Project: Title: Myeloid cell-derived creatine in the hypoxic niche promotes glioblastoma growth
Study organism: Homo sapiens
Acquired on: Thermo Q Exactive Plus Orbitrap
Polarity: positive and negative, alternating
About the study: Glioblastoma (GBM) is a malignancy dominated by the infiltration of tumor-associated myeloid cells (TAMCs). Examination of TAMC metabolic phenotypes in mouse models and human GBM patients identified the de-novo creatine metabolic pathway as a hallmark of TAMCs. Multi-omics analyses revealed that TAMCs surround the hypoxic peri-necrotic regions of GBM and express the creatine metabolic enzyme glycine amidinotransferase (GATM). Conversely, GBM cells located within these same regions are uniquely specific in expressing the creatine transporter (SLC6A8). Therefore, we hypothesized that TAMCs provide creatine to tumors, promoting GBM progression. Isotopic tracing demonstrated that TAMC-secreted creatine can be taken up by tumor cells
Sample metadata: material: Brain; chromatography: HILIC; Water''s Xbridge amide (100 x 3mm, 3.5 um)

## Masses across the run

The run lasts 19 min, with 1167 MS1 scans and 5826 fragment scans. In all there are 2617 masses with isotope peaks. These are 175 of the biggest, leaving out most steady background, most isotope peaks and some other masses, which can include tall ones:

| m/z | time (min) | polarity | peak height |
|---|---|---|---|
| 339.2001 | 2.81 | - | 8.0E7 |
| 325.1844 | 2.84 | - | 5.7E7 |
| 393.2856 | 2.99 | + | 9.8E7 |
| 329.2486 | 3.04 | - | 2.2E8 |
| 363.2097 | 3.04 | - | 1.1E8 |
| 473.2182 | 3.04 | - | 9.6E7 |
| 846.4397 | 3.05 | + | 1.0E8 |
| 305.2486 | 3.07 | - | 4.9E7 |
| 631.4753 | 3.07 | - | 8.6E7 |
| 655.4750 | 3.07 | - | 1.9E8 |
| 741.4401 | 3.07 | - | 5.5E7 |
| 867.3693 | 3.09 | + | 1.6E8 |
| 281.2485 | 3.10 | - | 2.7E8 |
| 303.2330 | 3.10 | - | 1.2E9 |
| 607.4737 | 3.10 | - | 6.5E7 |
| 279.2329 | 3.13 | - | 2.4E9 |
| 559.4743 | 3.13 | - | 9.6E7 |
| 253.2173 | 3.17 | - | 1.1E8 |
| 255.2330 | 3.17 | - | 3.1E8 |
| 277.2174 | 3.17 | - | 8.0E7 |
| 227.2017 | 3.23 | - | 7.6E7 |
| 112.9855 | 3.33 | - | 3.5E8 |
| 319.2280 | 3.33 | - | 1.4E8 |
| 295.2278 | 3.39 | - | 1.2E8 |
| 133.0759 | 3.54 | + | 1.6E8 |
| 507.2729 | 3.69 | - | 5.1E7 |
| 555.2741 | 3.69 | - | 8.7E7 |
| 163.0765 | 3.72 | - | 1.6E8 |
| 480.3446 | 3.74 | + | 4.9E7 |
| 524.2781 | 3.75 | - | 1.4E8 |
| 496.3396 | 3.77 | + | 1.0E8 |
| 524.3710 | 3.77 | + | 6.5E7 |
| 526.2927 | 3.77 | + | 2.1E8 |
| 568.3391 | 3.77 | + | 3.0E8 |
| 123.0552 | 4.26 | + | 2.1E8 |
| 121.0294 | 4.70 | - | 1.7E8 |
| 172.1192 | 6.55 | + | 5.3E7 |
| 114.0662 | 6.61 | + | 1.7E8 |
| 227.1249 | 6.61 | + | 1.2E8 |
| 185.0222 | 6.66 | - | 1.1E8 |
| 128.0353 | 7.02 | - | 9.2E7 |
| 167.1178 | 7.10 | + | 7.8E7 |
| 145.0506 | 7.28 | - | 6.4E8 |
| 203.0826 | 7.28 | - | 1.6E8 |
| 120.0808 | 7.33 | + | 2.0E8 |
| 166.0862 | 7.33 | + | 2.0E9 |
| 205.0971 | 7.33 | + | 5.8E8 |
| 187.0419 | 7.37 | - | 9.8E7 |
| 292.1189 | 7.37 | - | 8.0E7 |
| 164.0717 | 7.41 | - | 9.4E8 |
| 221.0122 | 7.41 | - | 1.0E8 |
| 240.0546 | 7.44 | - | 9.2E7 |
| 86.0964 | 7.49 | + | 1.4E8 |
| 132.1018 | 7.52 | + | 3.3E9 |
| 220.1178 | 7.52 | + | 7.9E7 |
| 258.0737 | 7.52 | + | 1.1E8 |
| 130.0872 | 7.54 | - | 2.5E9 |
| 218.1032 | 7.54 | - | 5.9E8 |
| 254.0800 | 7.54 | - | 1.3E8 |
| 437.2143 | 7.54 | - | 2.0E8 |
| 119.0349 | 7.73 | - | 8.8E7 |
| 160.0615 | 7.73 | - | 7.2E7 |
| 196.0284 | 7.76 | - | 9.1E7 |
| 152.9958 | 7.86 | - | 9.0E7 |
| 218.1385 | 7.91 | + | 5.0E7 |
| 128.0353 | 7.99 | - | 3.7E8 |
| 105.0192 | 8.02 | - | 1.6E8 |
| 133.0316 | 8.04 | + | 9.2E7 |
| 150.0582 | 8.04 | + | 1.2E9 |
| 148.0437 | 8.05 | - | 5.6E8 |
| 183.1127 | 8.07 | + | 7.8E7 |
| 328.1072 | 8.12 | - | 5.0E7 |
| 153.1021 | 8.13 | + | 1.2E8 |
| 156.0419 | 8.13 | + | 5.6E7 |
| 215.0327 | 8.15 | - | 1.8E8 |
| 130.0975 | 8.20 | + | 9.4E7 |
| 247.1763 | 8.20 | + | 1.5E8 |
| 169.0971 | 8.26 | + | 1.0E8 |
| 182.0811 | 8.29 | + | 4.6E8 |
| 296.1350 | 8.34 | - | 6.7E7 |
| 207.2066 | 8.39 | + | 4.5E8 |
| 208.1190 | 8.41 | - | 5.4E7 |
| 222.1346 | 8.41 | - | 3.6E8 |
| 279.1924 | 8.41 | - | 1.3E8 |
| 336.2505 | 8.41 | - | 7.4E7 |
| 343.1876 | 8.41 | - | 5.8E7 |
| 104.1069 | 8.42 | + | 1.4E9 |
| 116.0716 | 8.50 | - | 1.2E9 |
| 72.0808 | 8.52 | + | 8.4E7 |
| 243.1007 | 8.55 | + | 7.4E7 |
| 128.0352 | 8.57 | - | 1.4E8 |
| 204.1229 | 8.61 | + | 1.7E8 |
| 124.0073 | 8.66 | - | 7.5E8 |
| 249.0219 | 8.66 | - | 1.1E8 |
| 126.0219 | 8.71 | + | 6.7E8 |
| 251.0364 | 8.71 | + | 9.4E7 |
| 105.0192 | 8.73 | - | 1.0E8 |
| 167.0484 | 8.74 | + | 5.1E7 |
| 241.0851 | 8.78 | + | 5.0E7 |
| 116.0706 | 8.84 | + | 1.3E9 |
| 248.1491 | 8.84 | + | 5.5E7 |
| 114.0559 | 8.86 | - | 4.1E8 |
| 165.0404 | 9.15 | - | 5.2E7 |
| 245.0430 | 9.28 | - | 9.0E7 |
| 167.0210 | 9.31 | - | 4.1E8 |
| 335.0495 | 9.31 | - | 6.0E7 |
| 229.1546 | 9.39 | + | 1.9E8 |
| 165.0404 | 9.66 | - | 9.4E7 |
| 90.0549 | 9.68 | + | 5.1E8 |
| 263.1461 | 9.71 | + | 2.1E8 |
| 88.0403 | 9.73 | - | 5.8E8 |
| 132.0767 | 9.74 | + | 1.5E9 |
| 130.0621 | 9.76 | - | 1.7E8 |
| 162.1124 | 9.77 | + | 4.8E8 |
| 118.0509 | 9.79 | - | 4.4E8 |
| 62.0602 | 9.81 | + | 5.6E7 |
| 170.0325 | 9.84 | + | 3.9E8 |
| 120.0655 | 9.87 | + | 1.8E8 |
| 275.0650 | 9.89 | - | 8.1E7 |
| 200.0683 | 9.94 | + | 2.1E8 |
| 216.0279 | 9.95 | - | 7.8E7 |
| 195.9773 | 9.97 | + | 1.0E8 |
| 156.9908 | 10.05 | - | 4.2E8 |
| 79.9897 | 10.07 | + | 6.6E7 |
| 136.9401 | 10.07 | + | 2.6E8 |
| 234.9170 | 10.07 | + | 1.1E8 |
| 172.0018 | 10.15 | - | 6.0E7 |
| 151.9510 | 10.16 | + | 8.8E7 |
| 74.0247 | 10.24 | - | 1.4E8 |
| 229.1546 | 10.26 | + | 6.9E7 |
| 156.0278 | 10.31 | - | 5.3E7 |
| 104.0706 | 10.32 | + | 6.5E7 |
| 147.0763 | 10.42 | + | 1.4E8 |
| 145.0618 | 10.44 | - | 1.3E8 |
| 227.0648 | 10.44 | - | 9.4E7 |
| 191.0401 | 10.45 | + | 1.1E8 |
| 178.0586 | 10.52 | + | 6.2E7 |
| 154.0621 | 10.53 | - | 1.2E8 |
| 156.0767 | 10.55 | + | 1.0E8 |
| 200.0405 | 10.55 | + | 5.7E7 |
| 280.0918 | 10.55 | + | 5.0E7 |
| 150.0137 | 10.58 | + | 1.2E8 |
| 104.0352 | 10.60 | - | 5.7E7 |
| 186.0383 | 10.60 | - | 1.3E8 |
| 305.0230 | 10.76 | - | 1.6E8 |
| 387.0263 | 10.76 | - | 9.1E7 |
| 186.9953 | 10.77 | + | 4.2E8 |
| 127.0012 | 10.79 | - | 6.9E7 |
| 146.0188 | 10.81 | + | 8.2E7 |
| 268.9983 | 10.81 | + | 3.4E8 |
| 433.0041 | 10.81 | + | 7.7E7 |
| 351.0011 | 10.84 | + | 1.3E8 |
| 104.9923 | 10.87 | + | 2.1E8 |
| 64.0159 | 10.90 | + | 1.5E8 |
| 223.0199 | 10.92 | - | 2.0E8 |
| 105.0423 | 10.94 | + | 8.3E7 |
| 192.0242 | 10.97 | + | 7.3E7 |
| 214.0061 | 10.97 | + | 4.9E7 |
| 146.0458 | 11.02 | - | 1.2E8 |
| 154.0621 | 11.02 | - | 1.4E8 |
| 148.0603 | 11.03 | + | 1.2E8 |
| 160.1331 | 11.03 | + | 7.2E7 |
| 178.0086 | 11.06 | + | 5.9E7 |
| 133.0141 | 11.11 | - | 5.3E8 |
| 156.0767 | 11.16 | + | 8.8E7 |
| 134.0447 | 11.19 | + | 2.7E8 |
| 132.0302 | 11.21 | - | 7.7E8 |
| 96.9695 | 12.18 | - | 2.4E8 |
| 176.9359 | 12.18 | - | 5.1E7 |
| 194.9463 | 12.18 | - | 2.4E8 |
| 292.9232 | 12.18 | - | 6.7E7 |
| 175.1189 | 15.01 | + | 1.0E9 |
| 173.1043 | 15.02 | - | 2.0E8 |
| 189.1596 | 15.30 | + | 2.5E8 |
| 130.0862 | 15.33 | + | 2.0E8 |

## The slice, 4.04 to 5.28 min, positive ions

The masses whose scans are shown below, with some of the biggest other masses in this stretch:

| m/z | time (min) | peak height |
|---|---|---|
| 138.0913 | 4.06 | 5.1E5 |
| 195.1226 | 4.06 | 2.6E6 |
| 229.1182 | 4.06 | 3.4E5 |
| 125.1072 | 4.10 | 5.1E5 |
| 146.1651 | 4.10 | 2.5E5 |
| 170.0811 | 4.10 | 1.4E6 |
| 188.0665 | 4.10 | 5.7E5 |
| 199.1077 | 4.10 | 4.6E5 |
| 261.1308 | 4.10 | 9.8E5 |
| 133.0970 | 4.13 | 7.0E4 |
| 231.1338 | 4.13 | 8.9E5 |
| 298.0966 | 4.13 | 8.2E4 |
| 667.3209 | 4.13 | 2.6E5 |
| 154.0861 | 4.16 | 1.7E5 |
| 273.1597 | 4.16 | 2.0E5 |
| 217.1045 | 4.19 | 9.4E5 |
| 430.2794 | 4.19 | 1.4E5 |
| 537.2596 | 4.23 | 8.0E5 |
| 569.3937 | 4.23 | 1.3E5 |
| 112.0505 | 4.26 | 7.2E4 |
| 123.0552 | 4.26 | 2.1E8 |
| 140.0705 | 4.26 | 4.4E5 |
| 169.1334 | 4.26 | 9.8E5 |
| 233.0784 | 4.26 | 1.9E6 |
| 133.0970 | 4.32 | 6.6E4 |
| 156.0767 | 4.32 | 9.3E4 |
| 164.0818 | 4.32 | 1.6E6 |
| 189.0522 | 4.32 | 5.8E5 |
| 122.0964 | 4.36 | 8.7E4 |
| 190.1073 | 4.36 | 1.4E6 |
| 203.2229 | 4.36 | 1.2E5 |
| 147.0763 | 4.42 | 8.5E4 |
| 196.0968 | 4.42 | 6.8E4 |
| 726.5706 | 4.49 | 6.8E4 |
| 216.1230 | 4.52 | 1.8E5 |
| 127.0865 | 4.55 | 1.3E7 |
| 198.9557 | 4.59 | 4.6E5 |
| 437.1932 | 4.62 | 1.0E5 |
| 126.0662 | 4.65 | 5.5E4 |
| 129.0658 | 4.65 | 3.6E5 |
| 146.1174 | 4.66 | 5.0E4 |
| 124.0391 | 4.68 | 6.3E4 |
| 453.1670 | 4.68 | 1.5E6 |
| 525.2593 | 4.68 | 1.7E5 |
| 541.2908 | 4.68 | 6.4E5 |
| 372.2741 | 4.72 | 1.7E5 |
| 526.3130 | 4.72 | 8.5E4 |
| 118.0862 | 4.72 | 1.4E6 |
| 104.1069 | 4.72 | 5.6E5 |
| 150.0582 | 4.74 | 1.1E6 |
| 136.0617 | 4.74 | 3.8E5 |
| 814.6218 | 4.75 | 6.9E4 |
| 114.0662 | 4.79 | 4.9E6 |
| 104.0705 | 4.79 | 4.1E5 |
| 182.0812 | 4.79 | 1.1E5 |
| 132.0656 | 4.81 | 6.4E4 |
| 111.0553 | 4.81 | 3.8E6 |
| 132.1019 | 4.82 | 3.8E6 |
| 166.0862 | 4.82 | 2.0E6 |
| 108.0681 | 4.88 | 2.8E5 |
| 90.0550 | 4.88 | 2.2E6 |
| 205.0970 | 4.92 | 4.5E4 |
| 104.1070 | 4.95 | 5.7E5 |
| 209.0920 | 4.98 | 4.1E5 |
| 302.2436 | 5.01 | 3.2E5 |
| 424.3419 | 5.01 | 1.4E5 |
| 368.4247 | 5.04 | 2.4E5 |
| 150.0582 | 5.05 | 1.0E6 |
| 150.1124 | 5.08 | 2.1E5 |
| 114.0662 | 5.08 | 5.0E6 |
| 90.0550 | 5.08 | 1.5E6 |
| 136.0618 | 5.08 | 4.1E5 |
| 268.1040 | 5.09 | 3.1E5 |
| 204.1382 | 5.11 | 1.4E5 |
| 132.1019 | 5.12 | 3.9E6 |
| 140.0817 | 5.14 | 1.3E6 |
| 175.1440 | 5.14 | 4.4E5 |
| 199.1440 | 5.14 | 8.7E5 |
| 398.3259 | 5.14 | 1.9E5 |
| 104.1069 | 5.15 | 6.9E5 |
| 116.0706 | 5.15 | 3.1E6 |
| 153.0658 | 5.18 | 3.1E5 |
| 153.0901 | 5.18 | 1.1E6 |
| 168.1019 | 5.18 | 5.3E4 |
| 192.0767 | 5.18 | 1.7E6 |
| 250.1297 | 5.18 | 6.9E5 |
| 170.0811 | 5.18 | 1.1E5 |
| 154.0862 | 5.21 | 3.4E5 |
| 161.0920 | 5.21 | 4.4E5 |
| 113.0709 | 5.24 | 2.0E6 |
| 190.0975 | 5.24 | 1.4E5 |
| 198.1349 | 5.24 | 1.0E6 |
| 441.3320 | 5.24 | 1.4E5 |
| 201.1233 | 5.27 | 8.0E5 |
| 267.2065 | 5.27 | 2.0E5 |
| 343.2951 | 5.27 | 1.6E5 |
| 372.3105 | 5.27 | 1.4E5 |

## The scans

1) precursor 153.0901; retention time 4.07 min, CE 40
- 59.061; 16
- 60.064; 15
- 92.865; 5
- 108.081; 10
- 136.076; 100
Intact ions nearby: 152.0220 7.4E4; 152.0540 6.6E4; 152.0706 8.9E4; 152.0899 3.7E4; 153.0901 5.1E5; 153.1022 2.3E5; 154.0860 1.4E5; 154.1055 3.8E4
Fragments with one fitting formula: 108.081 C7H10N+, 59.061 C2H7N2+.

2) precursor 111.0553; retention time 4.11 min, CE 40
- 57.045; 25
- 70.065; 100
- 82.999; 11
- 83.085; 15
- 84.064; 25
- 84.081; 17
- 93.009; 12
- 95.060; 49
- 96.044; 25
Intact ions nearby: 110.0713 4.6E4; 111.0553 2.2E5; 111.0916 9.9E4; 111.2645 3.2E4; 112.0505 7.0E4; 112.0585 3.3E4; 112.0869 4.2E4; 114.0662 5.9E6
Best ion formula, uncertain: C5H7N2O+. Some main peaks are unassigned, so the spectrum may be mixed.

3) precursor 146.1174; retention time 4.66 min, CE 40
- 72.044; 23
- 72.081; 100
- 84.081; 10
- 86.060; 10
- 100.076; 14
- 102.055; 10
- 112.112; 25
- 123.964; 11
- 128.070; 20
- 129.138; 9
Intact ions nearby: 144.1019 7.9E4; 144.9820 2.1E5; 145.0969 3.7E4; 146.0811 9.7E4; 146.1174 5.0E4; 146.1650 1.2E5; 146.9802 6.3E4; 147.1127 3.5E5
The ion is C7H16NO2+. Class: Carboxylic acids and derivatives.
Peak assignments: m/z 102.055 C4H8NO2+ loss of C3H8; m/z 100.076 C5H10NO+ loss of C2H6O; m/z 86.060 C4H8NO+ loss of C3H8O; m/z 84.081 C5H10N+ loss of C2H6O2; m/z 72.081 C4H10N+ loss of C3H6O2; m/z 72.044 C3H6NO+ loss of C4H10O

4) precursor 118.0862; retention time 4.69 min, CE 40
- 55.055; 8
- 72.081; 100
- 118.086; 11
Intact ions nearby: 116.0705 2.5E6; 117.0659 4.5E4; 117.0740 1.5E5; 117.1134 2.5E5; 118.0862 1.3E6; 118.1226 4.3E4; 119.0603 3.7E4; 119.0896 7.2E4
The ion is C5H12NO2+. Class: Carboxylic acids and derivatives.
Peak assignments: m/z 118.086 C5H12NO2+ precursor; m/z 72.081 C4H10N+ loss of CH2O2; m/z 55.055 C4H7+ loss of CH5NO2

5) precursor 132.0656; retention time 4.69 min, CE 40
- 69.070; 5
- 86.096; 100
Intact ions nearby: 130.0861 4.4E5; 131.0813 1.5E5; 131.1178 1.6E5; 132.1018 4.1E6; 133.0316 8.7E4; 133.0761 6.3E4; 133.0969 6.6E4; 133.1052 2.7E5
The ion is C5H10NO3+. This scan alone may not settle the call. Some main peaks are unassigned, so the spectrum may be mixed. The spectrum may be mixed.

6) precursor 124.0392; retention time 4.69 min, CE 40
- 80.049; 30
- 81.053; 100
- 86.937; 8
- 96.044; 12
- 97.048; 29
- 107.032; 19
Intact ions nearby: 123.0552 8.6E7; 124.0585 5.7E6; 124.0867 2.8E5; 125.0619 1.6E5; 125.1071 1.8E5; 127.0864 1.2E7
The ion is C6H6NO2+. The spectrum may be mixed.

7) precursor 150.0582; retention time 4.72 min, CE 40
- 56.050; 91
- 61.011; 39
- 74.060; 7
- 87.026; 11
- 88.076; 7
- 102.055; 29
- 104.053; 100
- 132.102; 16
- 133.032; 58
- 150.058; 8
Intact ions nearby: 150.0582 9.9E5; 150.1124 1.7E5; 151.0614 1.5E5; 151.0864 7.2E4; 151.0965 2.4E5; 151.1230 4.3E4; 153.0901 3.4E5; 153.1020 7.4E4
Level 2: Methionine | C5H11NO2S | [M+H]+ | CSCCC(N)C(=O)O. Belongs to Organic acids and derivatives / Carboxylic acids and derivatives.
Peak assignments: m/z 150.058 C5H12NO2S+ precursor; m/z 133.032 C5H9O2S+ loss of NH3; m/z 104.053 C4H10NS+ loss of CH2O2; m/z 102.055 C4H8NO2+ loss of CH4S; m/z 87.026 C4H7S+ loss of CH5NO2; m/z 74.060 C3H8NO+ loss of C2H4OS; m/z 61.011 C2H5S+ loss of C3H7NO2; m/z 56.050 C3H6N+ loss of C2H6O2S

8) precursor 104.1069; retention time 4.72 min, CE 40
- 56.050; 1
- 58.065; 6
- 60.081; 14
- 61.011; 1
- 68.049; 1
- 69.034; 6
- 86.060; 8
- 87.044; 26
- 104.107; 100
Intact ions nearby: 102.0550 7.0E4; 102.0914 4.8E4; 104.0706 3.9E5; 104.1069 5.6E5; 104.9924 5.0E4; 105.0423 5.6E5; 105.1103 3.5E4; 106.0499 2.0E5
The ion is C5H14NO+.

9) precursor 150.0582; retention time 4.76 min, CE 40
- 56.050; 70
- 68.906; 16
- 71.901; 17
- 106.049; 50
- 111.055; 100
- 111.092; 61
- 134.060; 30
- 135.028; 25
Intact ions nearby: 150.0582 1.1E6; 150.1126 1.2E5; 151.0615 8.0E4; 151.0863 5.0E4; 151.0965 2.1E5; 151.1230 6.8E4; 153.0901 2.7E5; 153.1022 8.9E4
The ion is C5H12NO2S+. Some main peaks are unassigned, so the spectrum may be mixed.

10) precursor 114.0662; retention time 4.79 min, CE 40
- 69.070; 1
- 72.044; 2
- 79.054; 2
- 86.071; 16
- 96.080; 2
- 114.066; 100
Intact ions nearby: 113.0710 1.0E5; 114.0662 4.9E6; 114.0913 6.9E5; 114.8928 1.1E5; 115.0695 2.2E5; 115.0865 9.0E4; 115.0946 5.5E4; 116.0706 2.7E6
Tentatively Creatinine, CN1CC(=O)NC1=N or a related isomer (C4H7N3O, [M+H]+). Class: Carboxylic acids and derivatives.
Peak assignments: m/z 114.066 C4H8N3O+ precursor; m/z 86.071 C3H8N3+ loss of CO; m/z 72.044 C3H6NO+ loss of CH2N2
Candidates, with the chance of each: Creatinine, CN1CC(=O)NC1=N as [M+H]+ (27%); Creatine, CN(CC(=O)O)C(=N)N as [M+H-H2O]+ (7%); none of these (66%)

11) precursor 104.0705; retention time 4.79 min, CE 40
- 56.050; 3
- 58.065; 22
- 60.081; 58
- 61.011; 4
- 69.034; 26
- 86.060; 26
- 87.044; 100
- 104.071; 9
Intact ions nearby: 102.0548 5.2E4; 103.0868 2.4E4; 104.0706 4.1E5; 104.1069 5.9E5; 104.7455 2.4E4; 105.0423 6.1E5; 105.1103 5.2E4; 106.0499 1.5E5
Likely formula C4H9NO2 ([M+H]+, ion C4H10NO2+). The spectrum may be mixed.
Peak assignments: m/z 104.071 C4H10NO2+ precursor; m/z 87.044 C4H7O2+ loss of NH3; m/z 86.060 C4H8NO+ loss of H2O; m/z 69.034 C4H5O+ loss of H2O + NH3; m/z 60.081 C3H10N+ loss of CO2; m/z 58.065 C3H8N+ loss of CH2O2
Candidates for C4H9NO2 [M+H]+, with the chance of each: gamma-Aminobutyric acid, NCCCC(=O)O (29%); 3-Aminobutanoic acid, CC(N)CC(=O)O (4%); none of these (67%)

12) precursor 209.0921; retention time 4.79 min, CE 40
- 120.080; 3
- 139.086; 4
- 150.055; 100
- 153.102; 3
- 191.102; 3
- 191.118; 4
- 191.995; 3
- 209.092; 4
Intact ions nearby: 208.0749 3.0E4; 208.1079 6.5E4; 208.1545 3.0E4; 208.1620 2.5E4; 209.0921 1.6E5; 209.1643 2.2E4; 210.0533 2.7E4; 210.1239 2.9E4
Best ion formula, uncertain: C10H13N2O3+.
Peak assignments: m/z 209.092 C10H13N2O3+ precursor; m/z 150.055 C8H8NO2+ loss of C2H5NO; m/z 139.086 C7H11N2O+ loss of C3H2O2

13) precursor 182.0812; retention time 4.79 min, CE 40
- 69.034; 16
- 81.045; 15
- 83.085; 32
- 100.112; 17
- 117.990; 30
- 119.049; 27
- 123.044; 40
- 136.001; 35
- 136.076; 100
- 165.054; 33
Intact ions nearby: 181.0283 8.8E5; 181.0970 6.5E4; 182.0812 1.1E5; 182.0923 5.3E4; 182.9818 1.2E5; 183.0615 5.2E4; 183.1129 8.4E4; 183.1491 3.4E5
Best ion formula, uncertain: C9H12NO3+. The call may need more than this one scan. The spectrum may be mixed.
Peak assignments: m/z 165.054 C9H9O3+ loss of NH3; m/z 136.076 C8H10NO+ loss of CH2O2; m/z 123.044 C7H7O2+ loss of C2H5NO; m/z 119.049 C8H7O+ loss of CH5NO2; m/z 83.085 C6H11+ loss of C3HNO3; m/z 69.034 C4H5O+ loss of C5H7NO2
Candidates for C9H11NO3 [M+H]+, with the chance of each: Tyrosine, NC(Cc1ccc(O)cc1)C(=O)O (19%); o-Tyrosine, NC(Cc1ccccc1O)C(=O)O (15%); none of these (66%)

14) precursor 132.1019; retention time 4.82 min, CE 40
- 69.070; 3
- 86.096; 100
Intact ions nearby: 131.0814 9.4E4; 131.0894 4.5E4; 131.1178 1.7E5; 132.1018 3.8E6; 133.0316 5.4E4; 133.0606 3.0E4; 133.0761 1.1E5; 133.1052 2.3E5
Likely formula C6H13NO2 ([M+H]+, ion C6H14NO2+). Class: Carboxylic acids and derivatives.
Peak assignments: m/z 86.096 C5H12N+ loss of CH2O2
Candidates for C6H13NO2 [M+H]+, with the chance of each: Leucine, CC(C)CC(N)C(=O)O (36%); Isoleucine, CCC(C)C(N)C(=O)O (9%); none of these (55%)

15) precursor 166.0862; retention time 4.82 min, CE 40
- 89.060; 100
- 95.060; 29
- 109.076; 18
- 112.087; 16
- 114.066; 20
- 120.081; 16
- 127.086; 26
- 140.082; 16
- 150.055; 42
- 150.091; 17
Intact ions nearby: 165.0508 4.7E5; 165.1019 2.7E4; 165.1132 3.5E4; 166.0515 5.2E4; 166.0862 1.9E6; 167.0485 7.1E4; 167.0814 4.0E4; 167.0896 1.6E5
Likely formula C9H11NO2 ([M+H]+, ion C9H12NO2+).

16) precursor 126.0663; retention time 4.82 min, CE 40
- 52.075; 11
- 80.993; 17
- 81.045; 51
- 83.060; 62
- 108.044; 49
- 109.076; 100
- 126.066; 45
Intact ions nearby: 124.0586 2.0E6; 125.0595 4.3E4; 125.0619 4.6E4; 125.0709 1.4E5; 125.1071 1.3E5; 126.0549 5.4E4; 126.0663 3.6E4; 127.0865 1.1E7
Best ion formula, uncertain: C5H8N3O+. The spectrum may be mixed.

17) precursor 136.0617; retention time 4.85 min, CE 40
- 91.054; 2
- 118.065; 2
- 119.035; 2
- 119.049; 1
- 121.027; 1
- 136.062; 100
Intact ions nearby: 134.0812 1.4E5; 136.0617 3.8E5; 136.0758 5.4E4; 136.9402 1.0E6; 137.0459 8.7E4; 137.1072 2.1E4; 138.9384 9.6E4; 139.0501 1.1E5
Best ion formula, uncertain: C5H6N5+.

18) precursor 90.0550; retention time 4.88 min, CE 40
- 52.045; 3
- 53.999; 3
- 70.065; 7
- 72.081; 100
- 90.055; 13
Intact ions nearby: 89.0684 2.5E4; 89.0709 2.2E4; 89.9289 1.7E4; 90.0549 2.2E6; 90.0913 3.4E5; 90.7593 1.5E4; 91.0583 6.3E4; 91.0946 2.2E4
The ion is C3H8NO2+. Some main peaks are unassigned, so the spectrum may be mixed.

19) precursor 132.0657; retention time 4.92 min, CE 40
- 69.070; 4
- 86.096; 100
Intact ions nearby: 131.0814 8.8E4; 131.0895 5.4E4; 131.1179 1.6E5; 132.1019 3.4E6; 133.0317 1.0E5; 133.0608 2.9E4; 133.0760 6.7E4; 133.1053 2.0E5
Best ion formula, uncertain: C5H10NO3+. The call may need more than this one scan. Some main peaks are unassigned, so the spectrum may be mixed. The spectrum may be mixed.

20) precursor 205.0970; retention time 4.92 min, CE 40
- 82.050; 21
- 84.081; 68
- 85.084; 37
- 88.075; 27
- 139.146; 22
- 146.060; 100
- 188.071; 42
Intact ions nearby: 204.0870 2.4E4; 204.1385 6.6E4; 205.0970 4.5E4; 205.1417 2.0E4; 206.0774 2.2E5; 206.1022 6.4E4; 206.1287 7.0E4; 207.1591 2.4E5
Precursor loses NH3 to 188.071. Fragments with one fitting formula: 84.081 C5H10N+.

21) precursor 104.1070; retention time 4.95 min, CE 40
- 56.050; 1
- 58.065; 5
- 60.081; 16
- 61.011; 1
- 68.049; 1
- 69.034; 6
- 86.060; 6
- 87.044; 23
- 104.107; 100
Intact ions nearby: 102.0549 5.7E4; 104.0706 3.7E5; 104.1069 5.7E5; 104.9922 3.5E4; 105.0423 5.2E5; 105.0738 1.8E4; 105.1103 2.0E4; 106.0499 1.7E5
The ion is C5H14NO+.

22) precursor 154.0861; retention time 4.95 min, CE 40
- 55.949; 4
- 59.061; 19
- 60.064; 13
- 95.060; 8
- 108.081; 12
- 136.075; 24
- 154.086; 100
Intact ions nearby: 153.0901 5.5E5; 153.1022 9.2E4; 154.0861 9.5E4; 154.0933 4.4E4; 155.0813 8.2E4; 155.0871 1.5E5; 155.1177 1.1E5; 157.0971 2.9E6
Precursor loses H2O to 136.075, CH2O2 to 108.081. Fragments with one fitting formula: 136.075 C8H10NO+, 108.081 C7H10N+, 95.060 C5H7N2+, 59.061 C2H7N2+.

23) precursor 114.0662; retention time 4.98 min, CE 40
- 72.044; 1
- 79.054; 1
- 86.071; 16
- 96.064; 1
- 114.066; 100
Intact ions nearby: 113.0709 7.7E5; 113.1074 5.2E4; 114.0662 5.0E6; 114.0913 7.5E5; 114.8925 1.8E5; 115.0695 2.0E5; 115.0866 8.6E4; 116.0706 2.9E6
Likely formula C4H7N3O ([M+H]+, ion C4H8N3O+).
Peak assignments: m/z 114.066 C4H8N3O+ precursor; m/z 86.071 C3H8N3+ loss of CO; m/z 72.044 C3H6NO+ loss of CH2N2
Candidates for C4H7N3O [M+H]+, with the chance of each: Creatinine, Cn1cc(O)nc1N (14%); none of these (86%)

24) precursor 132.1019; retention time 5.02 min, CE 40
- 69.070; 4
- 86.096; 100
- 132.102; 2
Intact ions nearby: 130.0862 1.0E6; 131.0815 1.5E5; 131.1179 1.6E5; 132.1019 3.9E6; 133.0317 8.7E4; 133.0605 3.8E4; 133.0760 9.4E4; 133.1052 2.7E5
Likely formula C6H13NO2 ([M+H]+, ion C6H14NO2+). Class: Carboxylic acids and derivatives.
Peak assignments: m/z 132.102 C6H14NO2+ precursor; m/z 86.096 C5H12N+ loss of CH2O2; m/z 69.070 C5H9+ loss of CH5NO2
Candidates for C6H13NO2 [M+H]+, with the chance of each: Leucine, CC(C)CC(N)C(=O)O (36%); Isoleucine, CCC(C)C(N)C(=O)O (7%); none of these (57%)

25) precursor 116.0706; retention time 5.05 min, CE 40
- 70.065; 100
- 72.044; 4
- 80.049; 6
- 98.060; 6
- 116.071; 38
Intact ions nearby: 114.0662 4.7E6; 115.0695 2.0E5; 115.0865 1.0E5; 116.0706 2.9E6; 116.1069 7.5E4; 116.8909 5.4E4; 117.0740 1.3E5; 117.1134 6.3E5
Best structure, with high confidence: Proline, O=C(O)C1CCCN1 (C5H9NO2, [M+H]+). Class: Carboxylic acids and derivatives.
Peak assignments: m/z 116.071 C5H10NO2+ precursor; m/z 98.060 C5H8NO+ loss of H2O; m/z 80.049 C5H6N+ loss of 2 H2O; m/z 70.065 C4H8N+ pyrrolinium (proline/pyrrolidine immonium)
Candidates for C5H9NO2 [M+H]+, with the chance of each: Proline, O=C(O)C1CCCN1 (91%); none of these (9%)

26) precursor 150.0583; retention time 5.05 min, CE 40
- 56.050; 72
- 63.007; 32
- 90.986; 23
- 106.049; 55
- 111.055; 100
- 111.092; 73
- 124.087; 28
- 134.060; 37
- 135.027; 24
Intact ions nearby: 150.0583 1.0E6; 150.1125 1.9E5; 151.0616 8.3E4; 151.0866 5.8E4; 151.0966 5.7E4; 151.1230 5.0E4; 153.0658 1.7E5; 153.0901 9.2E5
The ion is C5H12NO2S+. Some main peaks are unassigned, so the spectrum may be mixed.

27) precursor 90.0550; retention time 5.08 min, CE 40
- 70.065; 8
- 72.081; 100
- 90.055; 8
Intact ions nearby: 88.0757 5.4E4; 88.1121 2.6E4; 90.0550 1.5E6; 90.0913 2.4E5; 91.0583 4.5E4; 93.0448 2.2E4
The ion is C3H8NO2+. Some main peaks are unassigned, so the spectrum may be mixed.

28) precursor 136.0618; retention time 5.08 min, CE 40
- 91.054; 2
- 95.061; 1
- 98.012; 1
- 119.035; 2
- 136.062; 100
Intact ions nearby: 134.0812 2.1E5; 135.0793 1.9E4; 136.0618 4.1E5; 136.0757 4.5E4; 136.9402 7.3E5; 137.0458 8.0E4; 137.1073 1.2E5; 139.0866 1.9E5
Best ion formula, uncertain: C5H6N5+. May be an in-source fragment.

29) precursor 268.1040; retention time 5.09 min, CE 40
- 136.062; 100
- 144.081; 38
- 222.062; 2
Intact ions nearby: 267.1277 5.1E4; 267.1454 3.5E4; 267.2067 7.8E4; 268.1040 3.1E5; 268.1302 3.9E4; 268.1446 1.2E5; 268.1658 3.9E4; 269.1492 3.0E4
[M+H]+ of C10H13N5O4, probably Adenosine, Nc1ncnc2c1ncn2C1OC(CO)C(O)C1O. Class: Purine nucleosides.
Peak assignments: m/z 136.062 C5H6N5+ protonated adenine
Candidates for C10H13N5O4 [M+H]+, with the chance of each: Adenosine, Nc1ncnc2c1ncn2C1OC(CO)C(O)C1O (79%); none of these (21%)

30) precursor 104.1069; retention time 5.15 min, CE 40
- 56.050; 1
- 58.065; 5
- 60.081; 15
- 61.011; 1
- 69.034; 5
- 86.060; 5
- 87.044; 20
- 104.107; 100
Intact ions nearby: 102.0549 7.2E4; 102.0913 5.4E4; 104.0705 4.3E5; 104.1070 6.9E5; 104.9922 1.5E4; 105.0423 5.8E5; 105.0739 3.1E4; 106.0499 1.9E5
The ion is C5H14NO+.

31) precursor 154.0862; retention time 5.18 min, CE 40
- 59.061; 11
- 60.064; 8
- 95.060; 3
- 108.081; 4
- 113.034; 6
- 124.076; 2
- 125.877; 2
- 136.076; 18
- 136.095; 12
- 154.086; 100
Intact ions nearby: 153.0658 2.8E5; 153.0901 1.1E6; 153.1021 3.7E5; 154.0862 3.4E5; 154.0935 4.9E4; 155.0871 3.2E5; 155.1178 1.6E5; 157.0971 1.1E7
Precursor loses H2O to 136.076, CH2O2 to 108.081. Fragments with one fitting formula: 136.076 C8H10NO+, 124.076 C7H10NO+, 108.081 C7H10N+, 95.060 C5H7N2+, 59.061 C2H7N2+.

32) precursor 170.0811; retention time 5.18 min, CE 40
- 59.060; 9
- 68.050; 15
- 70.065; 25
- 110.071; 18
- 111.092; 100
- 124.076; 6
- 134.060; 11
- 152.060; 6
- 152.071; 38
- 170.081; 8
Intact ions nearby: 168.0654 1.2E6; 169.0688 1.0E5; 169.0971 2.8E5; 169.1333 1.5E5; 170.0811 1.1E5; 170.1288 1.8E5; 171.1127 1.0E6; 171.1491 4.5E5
Likely formula C8H11NO3 ([M+H]+, ion C8H12NO3+). The spectrum may be mixed.

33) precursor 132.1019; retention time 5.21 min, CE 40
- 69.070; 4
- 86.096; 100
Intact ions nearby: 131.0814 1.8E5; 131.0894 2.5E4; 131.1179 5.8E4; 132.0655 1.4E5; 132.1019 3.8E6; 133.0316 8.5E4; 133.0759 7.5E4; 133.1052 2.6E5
Tentatively Isoleucine, CCC(C)C(N)C(=O)O or a related isomer (C6H13NO2, [M+H]+). Class: Carboxylic acids and derivatives.
Peak assignments: m/z 86.096 C5H12N+ loss of CH2O2; m/z 69.070 C5H9+ loss of CH5NO2

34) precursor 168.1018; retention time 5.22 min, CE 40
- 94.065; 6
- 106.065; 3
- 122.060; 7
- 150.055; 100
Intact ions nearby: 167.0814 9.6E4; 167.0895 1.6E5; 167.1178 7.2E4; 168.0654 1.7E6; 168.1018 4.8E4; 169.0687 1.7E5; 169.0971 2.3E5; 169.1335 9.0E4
Best ion formula, uncertain: C9H14NO2+. Some main peaks are unassigned, so the spectrum may be mixed. The spectrum may be mixed.

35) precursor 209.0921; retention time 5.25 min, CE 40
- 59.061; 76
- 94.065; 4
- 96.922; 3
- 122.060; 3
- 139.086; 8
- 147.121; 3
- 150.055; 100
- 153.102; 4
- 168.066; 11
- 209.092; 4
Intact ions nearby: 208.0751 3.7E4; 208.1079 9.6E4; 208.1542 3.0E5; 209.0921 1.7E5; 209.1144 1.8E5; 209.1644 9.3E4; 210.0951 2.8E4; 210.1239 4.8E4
Best ion formula, uncertain: C10H13N2O3+. The spectrum may be mixed.
Peak assignments: m/z 209.092 C10H13N2O3+ precursor; m/z 168.066 C8H10NO3+ loss of C2H3N; m/z 150.055 C8H8NO2+ loss of C2H5NO; m/z 139.086 C7H11N2O+ loss of C3H2O2; m/z 94.065 C6H8N+ loss of C4H5NO3; m/z 59.061 C2H7N2+ loss of C8H6O3

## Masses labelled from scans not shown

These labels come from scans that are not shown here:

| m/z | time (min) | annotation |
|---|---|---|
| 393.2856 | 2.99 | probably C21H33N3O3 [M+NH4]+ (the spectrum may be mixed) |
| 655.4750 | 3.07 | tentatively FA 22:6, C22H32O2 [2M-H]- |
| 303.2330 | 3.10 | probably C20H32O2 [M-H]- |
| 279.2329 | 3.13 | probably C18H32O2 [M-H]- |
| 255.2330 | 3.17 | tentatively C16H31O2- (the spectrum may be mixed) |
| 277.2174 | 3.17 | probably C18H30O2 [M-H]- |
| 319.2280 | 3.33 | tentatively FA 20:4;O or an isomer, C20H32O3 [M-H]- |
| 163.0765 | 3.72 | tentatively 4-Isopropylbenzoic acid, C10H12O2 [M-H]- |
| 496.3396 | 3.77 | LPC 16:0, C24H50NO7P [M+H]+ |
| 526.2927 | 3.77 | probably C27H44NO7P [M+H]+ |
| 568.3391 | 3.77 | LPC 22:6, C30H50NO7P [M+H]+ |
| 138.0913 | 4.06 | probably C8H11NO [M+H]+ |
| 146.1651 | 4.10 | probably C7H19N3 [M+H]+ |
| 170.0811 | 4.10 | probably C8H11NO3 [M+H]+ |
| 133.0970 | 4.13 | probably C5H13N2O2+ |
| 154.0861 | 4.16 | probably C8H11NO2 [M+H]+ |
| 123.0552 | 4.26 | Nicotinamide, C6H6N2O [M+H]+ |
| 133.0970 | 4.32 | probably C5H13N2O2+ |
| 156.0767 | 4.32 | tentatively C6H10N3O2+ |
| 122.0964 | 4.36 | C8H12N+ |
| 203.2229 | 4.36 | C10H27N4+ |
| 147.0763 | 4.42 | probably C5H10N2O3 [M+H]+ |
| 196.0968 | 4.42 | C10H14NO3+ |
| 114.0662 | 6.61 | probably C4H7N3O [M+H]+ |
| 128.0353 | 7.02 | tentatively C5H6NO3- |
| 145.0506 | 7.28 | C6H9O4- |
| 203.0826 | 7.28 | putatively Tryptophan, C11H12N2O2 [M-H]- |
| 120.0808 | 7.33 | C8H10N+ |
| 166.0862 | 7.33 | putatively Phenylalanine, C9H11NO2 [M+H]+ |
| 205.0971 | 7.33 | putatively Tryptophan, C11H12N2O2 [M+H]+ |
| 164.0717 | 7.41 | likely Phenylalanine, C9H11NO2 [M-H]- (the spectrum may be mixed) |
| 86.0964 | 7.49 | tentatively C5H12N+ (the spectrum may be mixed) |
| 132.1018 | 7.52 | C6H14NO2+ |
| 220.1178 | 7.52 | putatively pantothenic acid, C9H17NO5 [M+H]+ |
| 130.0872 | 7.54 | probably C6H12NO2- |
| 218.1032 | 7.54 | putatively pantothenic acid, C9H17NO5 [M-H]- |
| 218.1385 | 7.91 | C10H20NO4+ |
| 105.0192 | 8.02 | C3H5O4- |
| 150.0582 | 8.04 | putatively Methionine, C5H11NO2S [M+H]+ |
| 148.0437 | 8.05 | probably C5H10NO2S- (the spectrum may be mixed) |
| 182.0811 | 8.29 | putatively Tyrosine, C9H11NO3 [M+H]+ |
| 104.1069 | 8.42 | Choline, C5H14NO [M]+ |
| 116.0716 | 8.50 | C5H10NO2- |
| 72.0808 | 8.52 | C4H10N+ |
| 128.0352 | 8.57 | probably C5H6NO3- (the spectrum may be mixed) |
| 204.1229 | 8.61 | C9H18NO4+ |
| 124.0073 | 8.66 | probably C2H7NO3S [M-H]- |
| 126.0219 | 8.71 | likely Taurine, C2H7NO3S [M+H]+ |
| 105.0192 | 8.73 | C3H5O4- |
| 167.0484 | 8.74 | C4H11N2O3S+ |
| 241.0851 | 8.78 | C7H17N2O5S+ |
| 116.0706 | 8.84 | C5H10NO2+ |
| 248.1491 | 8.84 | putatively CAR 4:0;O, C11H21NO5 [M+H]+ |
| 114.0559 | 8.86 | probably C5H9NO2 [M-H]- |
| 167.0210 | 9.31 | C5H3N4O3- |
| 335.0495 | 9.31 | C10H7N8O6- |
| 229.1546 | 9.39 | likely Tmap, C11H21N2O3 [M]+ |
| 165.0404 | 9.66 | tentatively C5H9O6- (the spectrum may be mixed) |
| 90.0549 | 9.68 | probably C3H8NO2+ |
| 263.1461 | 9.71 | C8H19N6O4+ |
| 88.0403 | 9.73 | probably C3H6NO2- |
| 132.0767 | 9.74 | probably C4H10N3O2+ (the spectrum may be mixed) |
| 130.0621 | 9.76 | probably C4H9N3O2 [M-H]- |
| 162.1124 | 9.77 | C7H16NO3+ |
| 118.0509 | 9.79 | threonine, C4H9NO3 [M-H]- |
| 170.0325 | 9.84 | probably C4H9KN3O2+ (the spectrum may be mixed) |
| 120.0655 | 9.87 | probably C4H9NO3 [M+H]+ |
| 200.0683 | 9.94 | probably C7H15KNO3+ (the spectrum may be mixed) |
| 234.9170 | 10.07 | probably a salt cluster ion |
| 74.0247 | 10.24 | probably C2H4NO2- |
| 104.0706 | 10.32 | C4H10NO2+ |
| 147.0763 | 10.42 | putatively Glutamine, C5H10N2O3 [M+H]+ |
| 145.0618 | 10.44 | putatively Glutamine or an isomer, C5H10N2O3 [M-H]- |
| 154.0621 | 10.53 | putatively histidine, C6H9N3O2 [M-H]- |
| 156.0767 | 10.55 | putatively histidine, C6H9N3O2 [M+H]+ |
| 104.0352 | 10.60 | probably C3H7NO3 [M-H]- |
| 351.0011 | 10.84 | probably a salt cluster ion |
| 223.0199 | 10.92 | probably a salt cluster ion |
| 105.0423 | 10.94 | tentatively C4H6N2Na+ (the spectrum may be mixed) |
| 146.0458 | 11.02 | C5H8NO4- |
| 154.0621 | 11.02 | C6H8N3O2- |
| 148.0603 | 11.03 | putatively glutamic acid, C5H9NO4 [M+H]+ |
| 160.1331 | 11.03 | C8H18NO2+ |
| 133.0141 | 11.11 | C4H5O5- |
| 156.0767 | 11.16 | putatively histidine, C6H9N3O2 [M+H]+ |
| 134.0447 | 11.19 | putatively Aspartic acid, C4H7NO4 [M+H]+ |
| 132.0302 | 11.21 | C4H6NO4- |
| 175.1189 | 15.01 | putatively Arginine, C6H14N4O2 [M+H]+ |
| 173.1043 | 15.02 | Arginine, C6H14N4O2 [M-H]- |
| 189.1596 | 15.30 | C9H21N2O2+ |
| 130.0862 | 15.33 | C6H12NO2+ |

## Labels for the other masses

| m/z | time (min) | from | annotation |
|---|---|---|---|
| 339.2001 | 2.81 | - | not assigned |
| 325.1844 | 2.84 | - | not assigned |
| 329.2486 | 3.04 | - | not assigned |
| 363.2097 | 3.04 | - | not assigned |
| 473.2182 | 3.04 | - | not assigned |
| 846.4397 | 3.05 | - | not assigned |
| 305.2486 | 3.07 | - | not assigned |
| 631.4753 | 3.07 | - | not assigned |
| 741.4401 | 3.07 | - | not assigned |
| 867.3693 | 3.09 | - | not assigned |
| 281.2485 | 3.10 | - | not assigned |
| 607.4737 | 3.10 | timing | probably [2M-H]- of the molecule that gives 303.2330 (C20H32O2) |
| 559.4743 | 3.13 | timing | probably [2M-H]- of the molecule that gives 279.2329 (C18H32O2) |
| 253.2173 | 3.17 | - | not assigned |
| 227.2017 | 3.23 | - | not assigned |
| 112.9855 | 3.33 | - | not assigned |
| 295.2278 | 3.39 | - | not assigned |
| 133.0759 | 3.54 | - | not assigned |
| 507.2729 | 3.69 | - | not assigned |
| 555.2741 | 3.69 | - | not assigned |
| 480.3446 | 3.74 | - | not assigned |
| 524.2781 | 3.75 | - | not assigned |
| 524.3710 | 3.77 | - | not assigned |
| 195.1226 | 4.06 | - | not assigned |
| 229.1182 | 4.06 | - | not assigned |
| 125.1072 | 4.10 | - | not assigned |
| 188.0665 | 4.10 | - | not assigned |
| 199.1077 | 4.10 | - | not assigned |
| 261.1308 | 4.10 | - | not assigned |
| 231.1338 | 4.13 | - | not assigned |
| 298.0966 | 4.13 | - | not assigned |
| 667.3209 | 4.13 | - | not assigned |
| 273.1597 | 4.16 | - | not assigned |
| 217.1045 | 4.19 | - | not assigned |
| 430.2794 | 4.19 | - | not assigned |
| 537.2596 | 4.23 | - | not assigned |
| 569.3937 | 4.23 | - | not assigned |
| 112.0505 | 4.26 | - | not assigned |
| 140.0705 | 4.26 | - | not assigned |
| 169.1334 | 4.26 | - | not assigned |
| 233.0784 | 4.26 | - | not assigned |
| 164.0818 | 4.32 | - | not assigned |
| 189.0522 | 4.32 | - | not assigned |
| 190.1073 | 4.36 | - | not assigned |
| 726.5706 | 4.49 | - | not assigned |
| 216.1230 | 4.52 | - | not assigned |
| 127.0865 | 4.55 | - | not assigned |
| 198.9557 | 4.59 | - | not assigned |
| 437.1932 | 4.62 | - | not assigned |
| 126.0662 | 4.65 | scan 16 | tentatively C5H8N3O+ (the spectrum may be mixed) |
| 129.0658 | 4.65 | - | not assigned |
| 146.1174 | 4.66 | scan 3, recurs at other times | C7H16NO2+ (perhaps background, or a peak's tail) |
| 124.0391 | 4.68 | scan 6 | probably C6H6NO2+ (the spectrum may be mixed) |
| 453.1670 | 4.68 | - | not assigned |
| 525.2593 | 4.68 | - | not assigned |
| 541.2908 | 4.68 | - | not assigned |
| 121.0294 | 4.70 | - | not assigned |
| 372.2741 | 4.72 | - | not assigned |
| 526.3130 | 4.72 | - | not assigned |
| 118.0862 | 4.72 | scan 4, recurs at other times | C5H12NO2+ (perhaps background, or a peak's tail) |
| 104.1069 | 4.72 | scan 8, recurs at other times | probably C5H14NO+ (perhaps background, or a peak's tail) |
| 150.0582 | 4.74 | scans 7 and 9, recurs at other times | putatively Methionine, C5H11NO2S [M+H]+ (perhaps background, or a peak's tail) |
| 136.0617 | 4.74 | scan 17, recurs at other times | tentatively C5H6N5+ (perhaps background, or a peak's tail) |
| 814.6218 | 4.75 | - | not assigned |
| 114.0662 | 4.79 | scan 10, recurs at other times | tentatively Creatinine or an isomer, C4H7N3O [M+H]+ (perhaps background, or a peak's tail) |
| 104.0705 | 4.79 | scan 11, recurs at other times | probably C4H9NO2 [M+H]+ (the spectrum may be mixed) (perhaps background, or a peak's tail) |
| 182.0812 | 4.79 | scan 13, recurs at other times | tentatively C9H12NO3+ (the spectrum may be mixed) (perhaps background, or a peak's tail) |
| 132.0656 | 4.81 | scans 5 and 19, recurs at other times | probably C5H10NO3+ (the spectrum may be mixed) (perhaps background, or a peak's tail) |
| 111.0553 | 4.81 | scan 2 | tentatively C5H7N2O+ (the spectrum may be mixed) |
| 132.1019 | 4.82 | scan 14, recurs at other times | probably C6H13NO2 [M+H]+ (perhaps background, or a peak's tail) |
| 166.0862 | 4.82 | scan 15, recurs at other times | probably C9H11NO2 [M+H]+ (perhaps background, or a peak's tail) |
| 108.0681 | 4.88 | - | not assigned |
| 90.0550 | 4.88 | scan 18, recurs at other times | probably C3H8NO2+ (the spectrum may be mixed) (perhaps background, or a peak's tail) |
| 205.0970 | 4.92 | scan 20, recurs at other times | not assigned (perhaps background, or a peak's tail) |
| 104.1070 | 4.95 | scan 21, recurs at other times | probably C5H14NO+ (perhaps background, or a peak's tail) |
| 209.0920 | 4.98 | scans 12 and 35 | tentatively C10H13N2O3+ |
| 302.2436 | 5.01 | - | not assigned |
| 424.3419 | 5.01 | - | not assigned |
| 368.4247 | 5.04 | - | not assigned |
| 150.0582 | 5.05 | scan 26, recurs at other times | probably C5H12NO2S+ (the spectrum may be mixed) (perhaps background, or a peak's tail) |
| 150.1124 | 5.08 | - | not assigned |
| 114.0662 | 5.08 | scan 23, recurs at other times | probably C4H7N3O [M+H]+ (perhaps background, or a peak's tail) |
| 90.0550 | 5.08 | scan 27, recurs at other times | probably C3H8NO2+ (the spectrum may be mixed) (perhaps background, or a peak's tail) |
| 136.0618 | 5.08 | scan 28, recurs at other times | tentatively C5H6N5+ (perhaps background, or a peak's tail) |
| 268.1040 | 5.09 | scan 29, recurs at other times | likely Adenosine, C10H13N5O4 [M+H]+ (perhaps background, or a peak's tail) |
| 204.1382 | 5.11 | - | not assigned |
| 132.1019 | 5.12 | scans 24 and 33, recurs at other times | tentatively Isoleucine or an isomer, C6H13NO2 [M+H]+ (perhaps background, or a peak's tail) |
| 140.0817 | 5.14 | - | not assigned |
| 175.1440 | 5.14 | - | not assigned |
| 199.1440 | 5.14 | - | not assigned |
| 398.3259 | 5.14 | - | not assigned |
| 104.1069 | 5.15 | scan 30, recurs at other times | probably C5H14NO+ (perhaps background, or a peak's tail) |
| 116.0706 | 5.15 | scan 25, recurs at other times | Proline, C5H9NO2 [M+H]+ (perhaps background, or a peak's tail) |
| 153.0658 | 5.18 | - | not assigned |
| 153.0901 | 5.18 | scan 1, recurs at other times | not assigned (perhaps background, or a peak's tail) |
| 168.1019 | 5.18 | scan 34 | tentatively C9H14NO2+ (the spectrum may be mixed) |
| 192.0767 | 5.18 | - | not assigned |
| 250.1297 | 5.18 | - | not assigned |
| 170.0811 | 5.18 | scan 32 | probably C8H11NO3 [M+H]+ (the spectrum may be mixed) |
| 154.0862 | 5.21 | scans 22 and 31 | not assigned |
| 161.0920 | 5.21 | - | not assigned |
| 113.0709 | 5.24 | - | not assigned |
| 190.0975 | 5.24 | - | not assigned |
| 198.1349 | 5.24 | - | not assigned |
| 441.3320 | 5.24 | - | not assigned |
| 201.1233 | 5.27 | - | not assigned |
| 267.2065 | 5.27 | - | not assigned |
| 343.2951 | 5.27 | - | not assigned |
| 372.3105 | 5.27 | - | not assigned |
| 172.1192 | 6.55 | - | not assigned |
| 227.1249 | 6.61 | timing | probably [2M+H]+ of the molecule that gives 114.0662 (C4H7N3O) |
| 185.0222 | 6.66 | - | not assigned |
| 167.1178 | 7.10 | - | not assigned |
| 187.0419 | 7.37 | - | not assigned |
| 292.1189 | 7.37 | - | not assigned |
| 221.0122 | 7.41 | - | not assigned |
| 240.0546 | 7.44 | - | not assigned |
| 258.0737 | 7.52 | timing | probably [M+K]+ of the molecule that gives 220.1178 (putatively pantothenic acid) |
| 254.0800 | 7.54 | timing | probably [M+Cl]- of the molecule that gives 218.1032 (putatively pantothenic acid) |
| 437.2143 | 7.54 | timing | probably [2M-H]- of the molecule that gives 218.1032 (putatively pantothenic acid) |
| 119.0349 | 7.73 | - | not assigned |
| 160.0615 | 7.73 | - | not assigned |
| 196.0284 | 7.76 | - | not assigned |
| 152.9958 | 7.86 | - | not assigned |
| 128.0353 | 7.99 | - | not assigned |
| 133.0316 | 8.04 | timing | probably [M+H-NH3]+ of the molecule that gives 150.0582 (putatively Methionine) |
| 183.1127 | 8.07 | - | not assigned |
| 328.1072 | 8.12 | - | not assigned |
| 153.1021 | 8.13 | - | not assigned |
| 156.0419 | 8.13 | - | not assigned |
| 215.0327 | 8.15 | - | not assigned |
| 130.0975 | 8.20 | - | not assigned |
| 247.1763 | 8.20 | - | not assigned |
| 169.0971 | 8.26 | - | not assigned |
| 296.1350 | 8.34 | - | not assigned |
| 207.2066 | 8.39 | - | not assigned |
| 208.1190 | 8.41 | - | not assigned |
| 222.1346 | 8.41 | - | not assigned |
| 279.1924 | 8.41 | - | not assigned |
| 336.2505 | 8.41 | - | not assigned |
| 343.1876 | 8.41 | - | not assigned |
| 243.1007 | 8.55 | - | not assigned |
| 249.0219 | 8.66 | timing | probably [2M-H]- of the molecule that gives 124.0073 (C2H7NO3S) |
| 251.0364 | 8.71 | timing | probably [2M+H]+ of the molecule that gives 126.0219 (likely Taurine) |
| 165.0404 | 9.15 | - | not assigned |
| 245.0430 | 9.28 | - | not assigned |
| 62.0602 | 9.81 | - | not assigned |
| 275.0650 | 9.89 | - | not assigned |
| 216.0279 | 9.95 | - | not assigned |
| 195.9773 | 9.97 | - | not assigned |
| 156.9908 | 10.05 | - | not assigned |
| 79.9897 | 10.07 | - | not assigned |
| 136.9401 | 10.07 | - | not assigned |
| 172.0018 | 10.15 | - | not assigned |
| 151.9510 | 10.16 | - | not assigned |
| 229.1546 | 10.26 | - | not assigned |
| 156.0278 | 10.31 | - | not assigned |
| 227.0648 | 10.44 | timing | probably [M-H+CH3COONa]- of the molecule that gives 145.0618 (putatively Glutamine or an isomer) |
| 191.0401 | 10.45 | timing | probably [M+2Na-H]+ of the molecule that gives 147.0763 (putatively Glutamine) |
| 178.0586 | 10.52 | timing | probably [M+Na]+ of the molecule that gives 156.0767 (putatively histidine) |
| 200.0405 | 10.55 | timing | probably [M+2Na-H]+ of the molecule that gives 156.0767 (putatively histidine) |
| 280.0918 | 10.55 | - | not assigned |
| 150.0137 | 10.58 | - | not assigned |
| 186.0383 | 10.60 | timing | probably [M-H+CH3COONa]- of the molecule that gives 104.0352 (C3H7NO3) |
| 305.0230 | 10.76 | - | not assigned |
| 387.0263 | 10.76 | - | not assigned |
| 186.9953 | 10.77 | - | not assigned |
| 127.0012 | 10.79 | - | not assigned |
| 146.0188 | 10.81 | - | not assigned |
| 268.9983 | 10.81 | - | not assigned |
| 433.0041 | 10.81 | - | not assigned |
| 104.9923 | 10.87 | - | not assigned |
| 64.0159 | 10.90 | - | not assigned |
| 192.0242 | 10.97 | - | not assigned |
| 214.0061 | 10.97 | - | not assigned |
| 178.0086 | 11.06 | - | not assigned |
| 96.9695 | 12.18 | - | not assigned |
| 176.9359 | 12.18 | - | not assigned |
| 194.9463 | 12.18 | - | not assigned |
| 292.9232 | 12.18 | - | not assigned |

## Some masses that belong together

- At 3.10 min, 2 masses probably come from one molecule, C20H32O2: 303.2330 [M-H]- and 607.4737 [2M-H]-.
- At 3.13 min, 2 masses probably come from one molecule, C18H32O2: 279.2329 [M-H]- and 559.4743 [2M-H]-.
- At 6.61 min, 2 masses probably come from one molecule, C4H7N3O: 114.0662 [M+H]+ and 227.1249 [2M+H]+.
- At 7.52 min, 2 masses probably come from one molecule, putatively pantothenic acid (C9H17NO5): 220.1178 [M+H]+ and 258.0737 [M+K]+.
- At 7.54 min, 3 masses probably come from one molecule, putatively pantothenic acid (C9H17NO5): 218.1032 [M-H]-, 254.0800 [M+Cl]- and 437.2143 [2M-H]-.
- At 8.04 min, 2 masses probably come from one molecule, putatively Methionine (C5H11NO2S): 150.0582 [M+H]+ and 133.0316 [M+H-NH3]+.
- At 8.66 min, 2 masses probably come from one molecule, C2H7NO3S: 124.0073 [M-H]- and 249.0219 [2M-H]-.
- At 8.71 min, 2 masses probably come from one molecule, likely Taurine (C2H7NO3S): 126.0219 [M+H]+ and 251.0364 [2M+H]+.
- At 10.42 min, 2 masses probably come from one molecule, putatively Glutamine (C5H10N2O3): 147.0763 [M+H]+ and 191.0401 [M+2Na-H]+.
- At 10.44 min, 2 masses probably come from one molecule, putatively Glutamine or an isomer (C5H10N2O3): 145.0618 [M-H]- and 227.0648 [M-H+CH3COONa]-.
- At 10.55 min, 3 masses probably come from one molecule, putatively histidine (C6H9N3O2): 156.0767 [M+H]+, 178.0586 [M+Na]+ and 200.0405 [M+2Na-H]+.
- At 10.60 min, 2 masses probably come from one molecule, C3H7NO3: 104.0352 [M-H]- and 186.0383 [M-H+CH3COONa]-.